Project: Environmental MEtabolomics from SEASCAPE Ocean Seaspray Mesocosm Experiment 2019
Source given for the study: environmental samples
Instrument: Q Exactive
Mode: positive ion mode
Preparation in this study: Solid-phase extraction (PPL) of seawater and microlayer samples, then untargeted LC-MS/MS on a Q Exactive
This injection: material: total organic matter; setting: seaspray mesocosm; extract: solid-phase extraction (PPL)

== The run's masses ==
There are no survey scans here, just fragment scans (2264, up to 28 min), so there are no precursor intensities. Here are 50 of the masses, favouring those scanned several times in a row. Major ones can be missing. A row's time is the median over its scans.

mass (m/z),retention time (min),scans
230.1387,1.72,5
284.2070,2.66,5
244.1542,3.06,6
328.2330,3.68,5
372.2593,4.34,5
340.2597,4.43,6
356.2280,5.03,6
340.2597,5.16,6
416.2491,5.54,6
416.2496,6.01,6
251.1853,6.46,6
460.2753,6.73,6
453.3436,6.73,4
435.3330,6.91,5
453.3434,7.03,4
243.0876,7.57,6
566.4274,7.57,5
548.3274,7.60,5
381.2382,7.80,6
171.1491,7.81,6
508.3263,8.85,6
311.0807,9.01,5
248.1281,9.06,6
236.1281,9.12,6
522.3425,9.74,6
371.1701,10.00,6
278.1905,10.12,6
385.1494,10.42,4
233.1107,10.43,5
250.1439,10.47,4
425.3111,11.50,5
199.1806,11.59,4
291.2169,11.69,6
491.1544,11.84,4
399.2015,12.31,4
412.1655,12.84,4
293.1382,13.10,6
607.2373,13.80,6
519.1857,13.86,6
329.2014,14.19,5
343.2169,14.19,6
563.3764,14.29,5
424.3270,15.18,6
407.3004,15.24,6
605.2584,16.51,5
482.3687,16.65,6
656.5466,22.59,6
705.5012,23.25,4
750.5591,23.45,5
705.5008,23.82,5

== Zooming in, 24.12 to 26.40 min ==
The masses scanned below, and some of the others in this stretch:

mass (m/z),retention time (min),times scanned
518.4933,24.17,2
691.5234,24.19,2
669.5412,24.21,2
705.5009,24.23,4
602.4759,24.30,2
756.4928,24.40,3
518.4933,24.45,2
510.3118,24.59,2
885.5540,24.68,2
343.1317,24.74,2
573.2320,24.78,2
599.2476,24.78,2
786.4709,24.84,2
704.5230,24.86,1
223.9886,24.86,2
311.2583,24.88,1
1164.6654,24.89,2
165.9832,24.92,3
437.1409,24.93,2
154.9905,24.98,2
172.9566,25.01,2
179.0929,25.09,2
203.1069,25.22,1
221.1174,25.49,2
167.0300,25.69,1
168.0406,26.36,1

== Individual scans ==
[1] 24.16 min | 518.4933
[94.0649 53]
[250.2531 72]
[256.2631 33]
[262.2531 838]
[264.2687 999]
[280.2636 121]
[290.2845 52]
[M+H-H2O]+ of Cer 34:2;O2, C34H65NO3 (rule-based lipid annotation).
Peak formulas, by exact mass: 290.2845 = C20H36N+; 280.2636 = C18H34NO+; 264.2687 = C18H34N+; 262.2531 = C18H32N+; 250.2531 = C17H32N+; 94.0649 = C6H8N+

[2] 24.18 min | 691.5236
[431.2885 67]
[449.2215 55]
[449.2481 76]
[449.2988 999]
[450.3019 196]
Likely formula C38H72N2O7 ([M+Na]+, ion C38H72N2NaO7+). (p = 0.91).
Structure candidates for C38H72N2O7 [M+Na]+, most likely first: CC(C)CCCCCCCCCCCC(=O)OC(CCCCCCCCCCCC(C)C)CC(=O)NCCC(=O)NC(CO)C(=O)O 0.10; COC(=O)C(CO)NC(=O)CNC(=O)CC(CCCCCCCCCCCC(C)C)OC(=O)CCCCCCCCCCCC(C)C (in silico) 0.10; CC(C)CCCCCCCCCCCC(=O)OC(CCCCCCCCCCCC(C)C)CC(=O)NCC(=O)NC(C(=O)O)C(C)O 0.04; CC(C)CCCCCCCCCCCCC(CC(=O)NCC(=O)NC(CO)C(=O)O)OC(=O)CCCCCCCCCCCC(C)C (in silico) 0.03; other 0.73
Peak formulas, by exact mass: 449.2988 = C23H42N2NaO5+; 431.2885 = C23H40N2NaO4+

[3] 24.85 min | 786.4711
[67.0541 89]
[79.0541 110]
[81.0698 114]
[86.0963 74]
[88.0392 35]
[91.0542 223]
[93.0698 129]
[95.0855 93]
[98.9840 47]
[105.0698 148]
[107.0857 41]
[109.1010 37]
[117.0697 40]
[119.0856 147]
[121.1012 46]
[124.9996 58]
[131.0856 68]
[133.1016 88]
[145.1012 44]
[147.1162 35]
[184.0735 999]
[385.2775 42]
Small ions: 133.1016 C10H13+, 131.0856 C10H11+, 119.0856 C9H11+, 105.0698 C8H9+, 95.0855 C7H11+, 93.0698 C7H9+, 91.0542 C7H7+, 86.0963 C5H12N+, 81.0698 C6H9+, 79.0541 C6H7+, 67.0541 C5H7+. Often a marker: 91.0542 (benzyl or tropylium); isomers are possible.

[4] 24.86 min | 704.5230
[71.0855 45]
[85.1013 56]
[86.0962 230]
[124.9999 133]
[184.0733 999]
PC 30:1, C38H74NO8P, [M+H]+; phosphatidylcholine by its class-specific fragments.
Peak formulas, by exact mass: 184.0733 = C5H15NO4P+; 124.9999 = C2H6O4P+; 86.0962 = C5H12N+; 85.1013 = C6H13+; 71.0855 = C5H11+

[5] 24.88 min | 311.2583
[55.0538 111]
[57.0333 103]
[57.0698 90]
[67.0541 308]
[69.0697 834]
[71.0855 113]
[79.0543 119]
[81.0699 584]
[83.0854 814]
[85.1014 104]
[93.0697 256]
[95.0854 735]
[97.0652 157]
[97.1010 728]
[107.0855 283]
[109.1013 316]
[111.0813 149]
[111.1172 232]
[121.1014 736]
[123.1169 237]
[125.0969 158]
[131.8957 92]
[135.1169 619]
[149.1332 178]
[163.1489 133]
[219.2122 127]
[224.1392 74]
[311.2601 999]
MG 16:1, C19H36O4, [M+H-H2O]+ (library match).
Peak formulas, by exact mass: 311.2601 = C19H35O3+ precursor; 163.1489 = C12H19+; 149.1332 = C11H17+; 135.1169 = C10H15+; 125.0969 = C8H13O+; 123.1169 = C9H15+; 121.1014 = C9H13+; 111.1172 = C8H15+; 111.0813 = C7H11O+; 109.1013 = C8H13+; 107.0855 = C8H11+; 97.1010 = C7H13+; 97.0652 = C6H9O+; 95.0854 = C7H11+; 93.0697 = C7H9+; 85.1014 = C6H13+; 83.0854 = C6H11+; 81.0699 = C6H9+; 79.0543 = C6H7+; 71.0855 = C5H11+; 69.0697 = C5H9+; 67.0541 = C5H7+; 57.0698 = C4H9+; 57.0333 = C3H5O+; 55.0538 = C4H7+

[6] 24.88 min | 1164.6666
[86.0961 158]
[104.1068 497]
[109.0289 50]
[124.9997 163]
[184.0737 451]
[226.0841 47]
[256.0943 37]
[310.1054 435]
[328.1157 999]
Small ions: 104.1068 C5H14NO+, 86.0961 C5H12N+. Often a marker: 104.1068 (choline); isomers are possible.

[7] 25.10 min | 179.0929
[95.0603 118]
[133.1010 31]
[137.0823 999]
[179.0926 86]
The ion is C8H11N4O+. (p = 1.00).
Peak formulas, by exact mass: 179.0926 = C8H11N4O+ precursor; 137.0823 = C6H9N4+ loss of C2H2O; 95.0603 = C5H7N2+ loss of C3H4N2O

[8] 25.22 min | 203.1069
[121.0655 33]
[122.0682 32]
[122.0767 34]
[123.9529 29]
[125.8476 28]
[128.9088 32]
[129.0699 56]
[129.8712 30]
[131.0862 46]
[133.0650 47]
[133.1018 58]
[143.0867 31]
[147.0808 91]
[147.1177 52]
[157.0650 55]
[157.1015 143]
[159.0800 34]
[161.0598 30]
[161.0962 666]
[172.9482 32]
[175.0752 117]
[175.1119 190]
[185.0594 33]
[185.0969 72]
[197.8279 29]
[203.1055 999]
The ion is C13H15O2+. (p = 1.00).
Peak formulas, by exact mass: 203.1055 = C13H15O2+ precursor; 185.0969 = C13H13O+ loss of H2O; 175.1119 = C12H15O+ loss of CO; 175.0752 = C11H11O2+ loss of C2H4; 161.0962 = C11H13O+ loss of C2H2O; 161.0598 = C10H9O2+ loss of C3H6; 159.0800 = C11H11O+ loss of C2H4O; 157.1015 = C12H13+ loss of CH2O2; 157.0650 = C11H9O+ loss of C2H6O; 147.1177 = C11H15+ loss of C2O2; 147.0808 = C10H11O+ loss of C3H4O; 133.1018 = C10H13+ loss of C3H2O2; 133.0650 = C9H9O+ loss of C4H6O; 131.0862 = C10H11+ loss of C3H4O2; 129.0699 = C10H9+ loss of C3H6O2; 121.0655 = C8H9O+ loss of C5H6O

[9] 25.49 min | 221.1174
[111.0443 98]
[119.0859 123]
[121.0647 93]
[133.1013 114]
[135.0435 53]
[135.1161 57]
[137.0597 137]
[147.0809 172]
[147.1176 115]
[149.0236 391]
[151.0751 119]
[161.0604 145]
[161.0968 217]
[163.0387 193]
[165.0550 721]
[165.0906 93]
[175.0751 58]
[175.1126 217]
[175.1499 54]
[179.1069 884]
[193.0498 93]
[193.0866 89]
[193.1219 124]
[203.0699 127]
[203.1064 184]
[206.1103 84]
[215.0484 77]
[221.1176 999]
The ion is C13H17O3+. (p = 1.00).
Peak formulas, by exact mass: 221.1176 = C13H17O3+ precursor; 203.1064 = C13H15O2+ loss of H2O; 193.1219 = C12H17O2+ loss of CO; 193.0866 = C11H13O3+ loss of C2H4; 179.1069 = C11H15O2+ loss of C2H2O; 175.1126 = C12H15O+ loss of CH2O2; 175.0751 = C11H11O2+ loss of C2H6O; 165.0906 = C10H13O2+ loss of C3H4O; 165.0550 = C9H9O3+ loss of C4H8; 163.0387 = C9H7O3+ loss of C4H10; 161.0968 = C11H13O+ loss of C2H4O2; 161.0604 = C10H9O2+ loss of C3H8O; 151.0751 = C9H11O2+ loss of C4H6O; 149.0236 = C8H5O3+ loss of C5H12; 147.1176 = C11H15+ loss of C2H2O3; 147.0809 = C10H11O+ loss of C3H6O2; 137.0597 = C8H9O2+ loss of C5H8O; 135.1161 = C10H15+ loss of C3H2O3; 135.0435 = C8H7O2+ loss of C5H10O; 133.1013 = C10H13+ loss of C3H4O3; 121.0647 = C8H9O+; 119.0859 = C9H11+; 111.0443 = C6H7O2+

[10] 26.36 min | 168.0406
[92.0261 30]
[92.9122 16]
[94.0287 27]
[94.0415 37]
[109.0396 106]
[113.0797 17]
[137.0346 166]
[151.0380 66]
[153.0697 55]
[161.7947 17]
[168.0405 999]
Ion C6H6N3O3+; neutral C6H5N3O3, RDBE 6; structure open.
Peak formulas, by exact mass: 168.0405 = C6H6N3O3+ precursor; 151.0380 = C6H5N3O2+•; 109.0396 = C5H5N2O+ loss of CHNO2; 94.0287 = C5H4NO+ loss of CH2N2O2

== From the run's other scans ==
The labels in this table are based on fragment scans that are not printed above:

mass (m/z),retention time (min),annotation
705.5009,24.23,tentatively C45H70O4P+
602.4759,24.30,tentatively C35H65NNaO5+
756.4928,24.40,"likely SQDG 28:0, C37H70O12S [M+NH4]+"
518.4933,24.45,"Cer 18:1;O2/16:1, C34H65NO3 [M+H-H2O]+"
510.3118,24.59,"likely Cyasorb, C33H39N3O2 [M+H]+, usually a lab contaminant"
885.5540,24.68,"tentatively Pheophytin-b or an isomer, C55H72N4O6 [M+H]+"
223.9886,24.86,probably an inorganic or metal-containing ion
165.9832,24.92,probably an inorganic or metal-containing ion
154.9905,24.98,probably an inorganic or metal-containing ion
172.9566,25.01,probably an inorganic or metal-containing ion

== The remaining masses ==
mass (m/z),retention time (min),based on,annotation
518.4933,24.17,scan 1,"Cer 34:2;O2, C34H65NO3 [M+H-H2O]+"
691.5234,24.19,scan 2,probably C38H72N2O7 [M+Na]+
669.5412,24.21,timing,probably [M+H]+ of the molecule that gives 691.5234 (C38H72N2O7)
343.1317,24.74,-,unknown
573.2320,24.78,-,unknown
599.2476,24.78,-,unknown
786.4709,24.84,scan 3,unknown
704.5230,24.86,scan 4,"PC 30:1, C38H74NO8P [M+H]+"
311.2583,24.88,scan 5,"putatively MG 16:1, C19H36O4 [M+H-H2O]+"
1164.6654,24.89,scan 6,unknown
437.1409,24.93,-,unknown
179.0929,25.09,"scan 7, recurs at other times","C8H11N4O+ (perhaps background, or a peak's tail)"
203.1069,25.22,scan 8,C13H15O2+
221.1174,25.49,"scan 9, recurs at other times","C13H17O3+ (perhaps background, or a peak's tail)"
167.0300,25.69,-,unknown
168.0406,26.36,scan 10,C6H6N3O3+

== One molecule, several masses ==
- At 24.19 min, 2 masses probably come from one molecule, C38H72N2O7: 691.5234 [M+Na]+ and 669.5412 [M+H]+.